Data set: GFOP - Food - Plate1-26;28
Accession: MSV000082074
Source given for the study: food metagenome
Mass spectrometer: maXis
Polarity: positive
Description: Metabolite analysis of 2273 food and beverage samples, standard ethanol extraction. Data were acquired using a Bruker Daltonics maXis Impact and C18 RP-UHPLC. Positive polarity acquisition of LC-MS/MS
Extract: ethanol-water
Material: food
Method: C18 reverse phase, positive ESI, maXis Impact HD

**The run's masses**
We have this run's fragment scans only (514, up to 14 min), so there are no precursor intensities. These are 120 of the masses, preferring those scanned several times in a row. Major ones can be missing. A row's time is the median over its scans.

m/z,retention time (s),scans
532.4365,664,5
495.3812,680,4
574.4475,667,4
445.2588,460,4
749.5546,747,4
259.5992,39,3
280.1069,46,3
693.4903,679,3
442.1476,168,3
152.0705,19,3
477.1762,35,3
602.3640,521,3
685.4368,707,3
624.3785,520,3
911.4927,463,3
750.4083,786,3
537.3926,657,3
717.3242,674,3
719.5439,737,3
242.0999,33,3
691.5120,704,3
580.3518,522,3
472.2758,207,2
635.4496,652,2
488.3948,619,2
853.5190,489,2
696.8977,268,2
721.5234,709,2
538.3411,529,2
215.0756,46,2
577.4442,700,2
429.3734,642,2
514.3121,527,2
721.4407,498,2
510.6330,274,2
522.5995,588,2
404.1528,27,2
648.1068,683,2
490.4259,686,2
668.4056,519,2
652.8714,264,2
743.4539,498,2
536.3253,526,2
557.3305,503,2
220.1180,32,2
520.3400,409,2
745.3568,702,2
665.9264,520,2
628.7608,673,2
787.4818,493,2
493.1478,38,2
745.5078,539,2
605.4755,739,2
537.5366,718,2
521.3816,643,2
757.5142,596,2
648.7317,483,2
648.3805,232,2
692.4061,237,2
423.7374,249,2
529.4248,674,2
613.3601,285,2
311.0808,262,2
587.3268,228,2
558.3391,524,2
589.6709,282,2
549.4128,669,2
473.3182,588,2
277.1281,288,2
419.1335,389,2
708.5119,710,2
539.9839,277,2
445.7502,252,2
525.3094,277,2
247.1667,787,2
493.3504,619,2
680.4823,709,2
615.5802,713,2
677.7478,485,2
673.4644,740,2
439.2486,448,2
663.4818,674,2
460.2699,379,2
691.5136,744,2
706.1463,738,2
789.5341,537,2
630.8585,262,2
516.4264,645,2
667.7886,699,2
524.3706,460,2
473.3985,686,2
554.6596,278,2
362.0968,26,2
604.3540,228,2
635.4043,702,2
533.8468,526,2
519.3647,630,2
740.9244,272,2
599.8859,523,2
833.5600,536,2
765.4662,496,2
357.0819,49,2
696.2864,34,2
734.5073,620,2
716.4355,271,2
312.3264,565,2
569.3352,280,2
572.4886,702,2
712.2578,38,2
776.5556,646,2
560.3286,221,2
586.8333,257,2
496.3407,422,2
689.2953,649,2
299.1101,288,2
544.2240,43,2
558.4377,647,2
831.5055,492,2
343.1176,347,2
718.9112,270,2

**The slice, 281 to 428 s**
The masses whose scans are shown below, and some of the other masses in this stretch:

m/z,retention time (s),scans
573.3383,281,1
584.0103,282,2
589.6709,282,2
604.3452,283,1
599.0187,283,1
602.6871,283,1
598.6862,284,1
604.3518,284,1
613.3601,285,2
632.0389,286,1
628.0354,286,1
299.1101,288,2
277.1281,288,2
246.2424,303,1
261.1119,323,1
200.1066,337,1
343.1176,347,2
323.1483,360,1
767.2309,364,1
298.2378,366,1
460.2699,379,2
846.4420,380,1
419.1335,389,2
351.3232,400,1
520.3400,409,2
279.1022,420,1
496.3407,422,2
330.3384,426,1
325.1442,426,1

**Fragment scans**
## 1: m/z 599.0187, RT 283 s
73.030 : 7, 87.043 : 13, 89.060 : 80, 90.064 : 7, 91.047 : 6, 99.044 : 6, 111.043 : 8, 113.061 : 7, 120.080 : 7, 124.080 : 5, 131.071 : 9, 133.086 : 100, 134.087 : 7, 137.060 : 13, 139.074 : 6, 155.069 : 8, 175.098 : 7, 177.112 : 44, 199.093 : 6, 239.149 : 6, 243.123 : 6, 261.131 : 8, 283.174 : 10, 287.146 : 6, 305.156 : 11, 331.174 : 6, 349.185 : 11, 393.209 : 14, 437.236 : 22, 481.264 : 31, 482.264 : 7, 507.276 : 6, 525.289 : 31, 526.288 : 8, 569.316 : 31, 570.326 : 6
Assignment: Low-mass fragments fit 133.086 C6H13O3+, 120.080 C8H10N+, 99.044 C5H7O2+, 89.060 C4H9O2+. Formula: undetermined. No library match.

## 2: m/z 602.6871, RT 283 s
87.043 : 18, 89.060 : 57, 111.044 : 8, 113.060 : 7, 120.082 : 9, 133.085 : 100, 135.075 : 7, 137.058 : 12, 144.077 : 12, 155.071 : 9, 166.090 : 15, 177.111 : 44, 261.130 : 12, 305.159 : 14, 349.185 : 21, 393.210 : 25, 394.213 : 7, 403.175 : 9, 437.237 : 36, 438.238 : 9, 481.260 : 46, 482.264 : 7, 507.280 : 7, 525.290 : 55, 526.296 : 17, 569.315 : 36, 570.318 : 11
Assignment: Low-mass fragments fit 113.060 C6H9O2+, 111.044 C6H7O2+, 89.060 C4H9O2+, 87.043 C4H7O2+. Formula: undetermined. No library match.

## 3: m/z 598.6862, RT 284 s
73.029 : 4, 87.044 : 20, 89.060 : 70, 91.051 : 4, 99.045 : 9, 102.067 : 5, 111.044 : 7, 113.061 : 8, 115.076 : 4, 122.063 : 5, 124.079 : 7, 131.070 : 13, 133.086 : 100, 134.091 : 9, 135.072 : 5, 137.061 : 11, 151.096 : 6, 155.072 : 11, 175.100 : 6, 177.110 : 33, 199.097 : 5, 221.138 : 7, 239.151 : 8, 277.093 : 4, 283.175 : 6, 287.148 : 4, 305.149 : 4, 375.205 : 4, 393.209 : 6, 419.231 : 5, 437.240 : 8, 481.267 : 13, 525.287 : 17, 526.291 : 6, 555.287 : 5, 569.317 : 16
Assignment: Low-mass fragments fit 151.096 C6H15O4+, 133.086 C6H13O3+, 111.044 C6H7O2+, 89.060 C4H9O2+, 87.044 C4H7O2+. Formula: undetermined. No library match.

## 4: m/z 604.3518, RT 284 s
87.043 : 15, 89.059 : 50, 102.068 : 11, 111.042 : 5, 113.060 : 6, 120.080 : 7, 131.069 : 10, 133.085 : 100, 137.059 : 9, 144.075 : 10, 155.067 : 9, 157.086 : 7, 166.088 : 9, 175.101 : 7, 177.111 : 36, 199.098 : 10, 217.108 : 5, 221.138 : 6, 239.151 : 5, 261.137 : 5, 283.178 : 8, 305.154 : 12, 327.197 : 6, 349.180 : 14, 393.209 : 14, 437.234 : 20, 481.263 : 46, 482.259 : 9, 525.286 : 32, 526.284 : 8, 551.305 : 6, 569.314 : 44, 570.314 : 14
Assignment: Neutral losses: H2O + NH3 to 569.314. Low-mass fragments fit 157.086 C8H13O3+, 120.080 C8H10N+, 113.060 C6H9O2+, 89.059 C4H9O2+, 87.043 C4H7O2+. Formula: undetermined. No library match.

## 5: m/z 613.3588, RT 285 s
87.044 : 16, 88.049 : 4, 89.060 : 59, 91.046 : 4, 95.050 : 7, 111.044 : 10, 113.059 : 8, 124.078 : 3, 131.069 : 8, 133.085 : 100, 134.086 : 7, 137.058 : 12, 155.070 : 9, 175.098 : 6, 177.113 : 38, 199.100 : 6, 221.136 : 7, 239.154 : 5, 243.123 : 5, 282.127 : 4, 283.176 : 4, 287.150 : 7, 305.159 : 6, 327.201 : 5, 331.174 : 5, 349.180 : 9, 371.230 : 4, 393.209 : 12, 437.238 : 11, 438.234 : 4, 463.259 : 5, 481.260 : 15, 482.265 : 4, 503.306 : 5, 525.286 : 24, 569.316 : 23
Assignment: Low-mass fragments fit 155.070 C8H11O3+, 133.085 C6H13O3+, 113.059 C6H9O2+, 111.044 C6H7O2+, 89.060 C4H9O2+, 87.044 C4H7O2+. Formula: undetermined. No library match.

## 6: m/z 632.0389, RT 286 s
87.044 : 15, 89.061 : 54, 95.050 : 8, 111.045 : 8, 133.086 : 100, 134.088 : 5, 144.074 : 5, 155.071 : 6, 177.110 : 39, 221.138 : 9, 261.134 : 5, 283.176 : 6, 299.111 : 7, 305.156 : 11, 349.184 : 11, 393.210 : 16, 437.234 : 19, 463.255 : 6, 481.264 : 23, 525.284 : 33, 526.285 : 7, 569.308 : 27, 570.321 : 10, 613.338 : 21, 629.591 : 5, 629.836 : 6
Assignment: Low-mass fragments fit 133.086 C6H13O3+, 87.044 C4H7O2+. Formula: undetermined. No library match.

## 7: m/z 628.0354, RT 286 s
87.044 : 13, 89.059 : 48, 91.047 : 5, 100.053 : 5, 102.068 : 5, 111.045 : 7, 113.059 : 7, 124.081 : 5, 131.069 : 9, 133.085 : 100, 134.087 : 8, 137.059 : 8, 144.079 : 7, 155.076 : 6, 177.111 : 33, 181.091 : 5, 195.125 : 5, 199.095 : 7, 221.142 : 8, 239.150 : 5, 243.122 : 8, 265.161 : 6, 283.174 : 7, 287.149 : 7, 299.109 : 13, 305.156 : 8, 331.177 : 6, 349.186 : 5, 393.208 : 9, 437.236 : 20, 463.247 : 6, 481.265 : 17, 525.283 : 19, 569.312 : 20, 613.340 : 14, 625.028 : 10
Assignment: Low-mass fragments fit 133.085 C6H13O3+, 113.059 C6H9O2+, 89.059 C4H9O2+, 87.044 C4H7O2+. Formula: undetermined. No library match.

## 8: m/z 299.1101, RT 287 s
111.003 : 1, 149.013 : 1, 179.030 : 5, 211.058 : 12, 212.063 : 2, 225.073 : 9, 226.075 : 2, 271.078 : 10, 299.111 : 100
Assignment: [M+Na]+ of C12H20O7, probably Triethyl citrate, CCOC(=O)CC(O)(CC(=O)OCC)C(=O)OCC. Estimated probability 0.90. Likely class: Carboxylic acids and derivatives.
Fragment ions:
- 299.111 C12H20NaO7+ (precursor)
- 271.078 C10H16NaO7+ (loss of C2H4)
- 225.073 C9H14NaO5+ (loss of C3H6O2)
- 211.058 C8H12NaO5+ (loss of C4H8O2)
- 179.030 C7H8NaO4+
Chance of each structure for C12H20O7 [M+Na]+:
- Triethyl citrate, CCOC(=O)CC(O)(CC(=O)OCC)C(=O)OCC, p=0.90
- not listed, p=0.10

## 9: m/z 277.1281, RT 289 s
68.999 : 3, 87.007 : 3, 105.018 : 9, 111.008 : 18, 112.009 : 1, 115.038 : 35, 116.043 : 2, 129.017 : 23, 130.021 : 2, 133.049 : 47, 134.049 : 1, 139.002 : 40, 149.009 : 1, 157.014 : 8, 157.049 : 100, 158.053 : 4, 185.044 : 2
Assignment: Comes out with scan 8, and the two masses fit one molecule, C12H20O7, as [M+Na]+ there and [M+H]+ here. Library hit: Triethyl citrate; C12H20O7; [M+H]+; CCOC(=O)CC(O)(CC(=O)OCC)C(=O)OCC. Class: Organic acids and derivatives > Carboxylic acids and derivatives.
Fragment ions:
- 157.049 C7H9O4+
- 133.049 C5H9O4+
- 129.017 C5H5O4+
- 115.038 C5H7O3+
- 111.008 C5H3O3+
- 105.018 C3H5O4+
- 87.007 C3H3O3+

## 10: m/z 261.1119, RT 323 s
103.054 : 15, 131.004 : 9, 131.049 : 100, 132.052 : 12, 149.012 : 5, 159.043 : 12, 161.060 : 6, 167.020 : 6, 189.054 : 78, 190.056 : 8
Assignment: C15H17O4+; most likely C15H16O4 as [M+H]+. No structure assigned. Estimated probability 0.73. Likely class: Coumarins and derivatives.
Fragment ions:
- 189.054 C11H9O3+ (loss of C4H8O)
- 161.060 C10H9O2+
- 131.049 C9H7O+
- 103.054 C8H7+
Chance of each structure:
- Meranzin, COc1ccc2ccc(=O)oc2c1CC(O)C(C)(C)O as [M+H-H2O]+, p=0.13
- Isomeranzin, COc1ccc2ccc(=O)oc2c1CC(=O)C(C)C as [M+H]+, p=0.09
- Meranzin, COc1ccc2ccc(=O)oc2c1CC1OC1(C)C as [M+H]+, p=0.08
- not listed, p=0.70

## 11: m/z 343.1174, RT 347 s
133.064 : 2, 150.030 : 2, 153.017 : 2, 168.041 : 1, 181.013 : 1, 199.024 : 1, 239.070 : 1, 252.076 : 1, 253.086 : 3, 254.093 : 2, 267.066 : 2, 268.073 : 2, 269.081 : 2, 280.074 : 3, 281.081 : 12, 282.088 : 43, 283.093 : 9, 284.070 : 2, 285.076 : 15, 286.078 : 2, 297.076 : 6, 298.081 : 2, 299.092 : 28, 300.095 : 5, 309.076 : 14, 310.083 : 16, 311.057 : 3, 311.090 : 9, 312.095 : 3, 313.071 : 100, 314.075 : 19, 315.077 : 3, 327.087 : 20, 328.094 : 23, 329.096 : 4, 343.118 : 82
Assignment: C19H18O6, seen as [M+H]+. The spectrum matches Scutellarein tetramethyl ether, COc1ccc(-c2cc(=O)c3c(OC)c(OC)c(OC)cc3o2)cc1 (MSI level 2).
Fragment ions:
- 343.118 C19H19O6+ (precursor)
- 328.094 C18H16O6+•
- 327.087 C18H15O6+ (loss of CH4)
- 313.071 C17H13O6+ (loss of C2H6)
- 311.090 C18H15O5+ (loss of CH4O)
- 310.083 C18H14O5+•
- 309.076 C18H13O5+
- 299.092 C17H15O5+ (loss of C2H4O)
- 297.076 C17H13O5+ (loss of C2H6O)
- 285.076 C16H13O5+ (loss of C3H6O)
- 282.088 C17H14O4+•
- 281.081 C17H13O4+ (loss of C2H6O2)
- 269.081 C16H13O4+ (loss of C3H6O2)
- 253.086 C16H13O3+ (loss of C3H6O3)
- 239.070 C15H11O3+
- 181.013 C8H5O5+
- 153.017 C7H5O4+
- 133.064 C9H9O+

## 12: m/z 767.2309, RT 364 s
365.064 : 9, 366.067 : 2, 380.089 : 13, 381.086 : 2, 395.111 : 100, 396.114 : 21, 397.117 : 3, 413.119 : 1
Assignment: The ion is C40H40NaO14+. Estimated probability 1.00. Likely class: Flavonoids.
Fragment ions:
- 380.089 C21H16O7+•
- 365.064 C20H13O7+

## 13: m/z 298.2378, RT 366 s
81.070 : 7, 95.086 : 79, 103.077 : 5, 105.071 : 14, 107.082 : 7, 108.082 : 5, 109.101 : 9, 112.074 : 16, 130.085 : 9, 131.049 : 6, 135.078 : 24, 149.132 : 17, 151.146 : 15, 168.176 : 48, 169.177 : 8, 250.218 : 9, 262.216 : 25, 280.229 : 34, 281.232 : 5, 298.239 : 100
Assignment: Neutral losses: 2 H2O to 262.216. Low-mass fragments fit 149.132 C11H17+, 109.101 C8H13+, 95.086 C7H11+, 81.070 C6H9+. Formula: undetermined. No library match.

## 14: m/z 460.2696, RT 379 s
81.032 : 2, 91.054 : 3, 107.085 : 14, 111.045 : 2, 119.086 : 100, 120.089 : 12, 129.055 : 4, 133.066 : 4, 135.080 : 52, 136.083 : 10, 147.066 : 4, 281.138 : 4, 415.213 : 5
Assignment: Best ion formula, uncertain: C26H38NO6+. A better scan would help confirm this. Estimated probability 0.70.
Fragment ions:
- 281.138 C15H21O5+
- 147.066 C6H11O4+
- 135.080 C9H11O+
- 129.055 C6H9O3+
- 119.086 C9H11+
- 107.085 C8H11+

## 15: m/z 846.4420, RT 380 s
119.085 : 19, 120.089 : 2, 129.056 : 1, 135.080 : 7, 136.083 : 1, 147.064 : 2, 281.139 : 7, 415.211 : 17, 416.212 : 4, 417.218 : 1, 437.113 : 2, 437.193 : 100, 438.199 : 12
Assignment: Best ion formula, uncertain: C48H64NO12+. Another ion of the same compound would help confirm this.

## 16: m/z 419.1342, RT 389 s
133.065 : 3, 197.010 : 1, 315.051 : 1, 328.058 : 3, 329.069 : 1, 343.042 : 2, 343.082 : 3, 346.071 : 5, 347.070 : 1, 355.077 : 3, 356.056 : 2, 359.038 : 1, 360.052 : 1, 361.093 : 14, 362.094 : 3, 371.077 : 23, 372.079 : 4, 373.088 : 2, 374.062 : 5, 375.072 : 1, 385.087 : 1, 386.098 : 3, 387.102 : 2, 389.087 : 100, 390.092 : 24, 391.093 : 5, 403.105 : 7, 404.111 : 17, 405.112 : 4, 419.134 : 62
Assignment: [M+H]+ of C21H22O9; a weak lead is 7-Hydroxy-3,3',4',5,6,8-hexamethoxyflavone, COc1ccc(-c2oc3c(OC)c(O)c(OC)c(OC)c3c(=O)c2OC)cc1OC or something close to it. Estimated probability 0.53. Likely class: Flavonoids.
Fragment ions:
- 419.134 C21H23O9+ (precursor)
- 404.111 C20H20O9+•
- 389.087 C19H17O9+ (loss of C2H6)

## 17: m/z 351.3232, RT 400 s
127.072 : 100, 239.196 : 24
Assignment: C19H39N6+; most likely C19H38N6 as [M+H]+. No structure assigned. A better scan would help confirm this. Estimated probability 0.79.
Chance of each structure for C19H38N6 [M+H]+:
- CC(C)(C)CC(C)(C)Nc1nc(N)nc(NC(C)(C)CC(C)(C)C)n1 (in silico), p=0.11
- CCC(C)(C)C(C)(C)N(c1nc(N)nc(N)n1)C(C)(C)C(C)(C)CC, p=0.04
- not listed, p=0.85

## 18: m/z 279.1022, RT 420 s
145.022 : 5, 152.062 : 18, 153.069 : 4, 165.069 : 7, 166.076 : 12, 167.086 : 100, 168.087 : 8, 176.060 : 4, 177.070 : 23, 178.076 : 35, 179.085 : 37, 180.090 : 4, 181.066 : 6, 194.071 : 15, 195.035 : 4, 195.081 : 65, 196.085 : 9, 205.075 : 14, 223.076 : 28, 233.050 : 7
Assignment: The ion is C18H15O3+. Estimated probability 1.00.
Fragment ions:
- 223.076 C15H11O2+ (loss of C3H4O)
- 195.081 C14H11O+ (loss of C4H4O2)
- 179.085 C14H11+
- 177.070 C14H9+
- 167.086 C13H11+
- 165.069 C13H9+
- 152.062 C12H8+•
Chance of each structure for C18H14O3 [M+H]+:
- 2-ethoxy-3-phenylnaphthalene-1,4-dione, CCOC1=C(c2ccccc2)C(=O)c2ccccc2C1=O, p=0.29
- not listed, p=0.71

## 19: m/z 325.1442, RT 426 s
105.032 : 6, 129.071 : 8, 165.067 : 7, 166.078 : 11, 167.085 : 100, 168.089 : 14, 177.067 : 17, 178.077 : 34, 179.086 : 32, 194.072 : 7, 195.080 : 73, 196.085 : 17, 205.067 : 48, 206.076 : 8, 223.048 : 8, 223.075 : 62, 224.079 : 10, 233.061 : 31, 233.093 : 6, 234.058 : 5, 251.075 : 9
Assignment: C20H21O4+; most likely C20H20O4 as [M+H]+. No structure assigned. Estimated probability 0.86.
Fragment ions:
- 223.075 C15H11O2+
- 195.080 C14H11O+
- 179.086 C14H11+
- 178.077 C14H10+•
- 167.085 C13H11+
- 166.078 C13H10+•
- 105.032 C7H5O+
Chance of each structure for C20H20O4 [M+H]+:
- diethyl (E)-2,3-diphenylbut-2-enedioate, CCOC(=O)C(=C(C(=O)OCC)c1ccccc1)c1ccccc1, p=0.34
- not listed, p=0.66

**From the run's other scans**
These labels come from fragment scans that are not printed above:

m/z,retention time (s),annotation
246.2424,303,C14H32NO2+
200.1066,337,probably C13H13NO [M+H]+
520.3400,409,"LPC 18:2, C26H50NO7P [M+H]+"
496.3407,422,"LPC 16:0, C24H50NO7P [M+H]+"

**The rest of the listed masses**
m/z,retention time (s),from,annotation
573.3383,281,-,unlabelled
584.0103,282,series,"likely an ethoxylated polymer, in a series with steps of C2H4O"
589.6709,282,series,"likely an ethoxylated polymer, in a series with steps of C2H4O"
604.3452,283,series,"likely an ethoxylated polymer, in a series with steps of C2H4O"
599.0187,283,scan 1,unlabelled
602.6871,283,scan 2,unlabelled
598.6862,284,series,"likely an ethoxylated polymer, in a series with steps of C2H4O"
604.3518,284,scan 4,unlabelled
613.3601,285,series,"likely an ethoxylated polymer, in a series with steps of C2H4O"
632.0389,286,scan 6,unlabelled
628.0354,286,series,"likely an ethoxylated polymer, in a series with steps of C2H4O"
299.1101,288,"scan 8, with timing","probably [M+Na]+ of the molecule that gives 277.1281 (putatively Triethyl citrate), usually a lab contaminant"
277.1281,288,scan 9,"putatively Triethyl citrate, C12H20O7 [M+H]+, usually a lab contaminant"
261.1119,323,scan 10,probably C15H16O4 [M+H]+
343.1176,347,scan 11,"putatively Scutellarein tetramethyl ether, C19H18O6 [M+H]+"
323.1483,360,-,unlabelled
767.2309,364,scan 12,C40H40NaO14+
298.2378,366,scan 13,unlabelled
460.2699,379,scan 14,tentatively C26H38NO6+
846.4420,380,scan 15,tentatively C48H64NO12+
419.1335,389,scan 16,"tentatively 7-Hydroxy-3,3',4',5,6,8-hexamethoxyflavone or an isomer, C21H22O9 [M+H]+"
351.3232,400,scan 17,probably C19H38N6 [M+H]+
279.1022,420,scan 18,C18H15O3+
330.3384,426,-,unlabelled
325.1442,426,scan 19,probably C20H20O4 [M+H]+

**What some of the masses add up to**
- At 288 s, 2 masses probably come from one molecule, putatively Triethyl citrate (C12H20O7), usually a lab contaminant: 277.1281 [M+H]+ and 299.1101 [M+Na]+.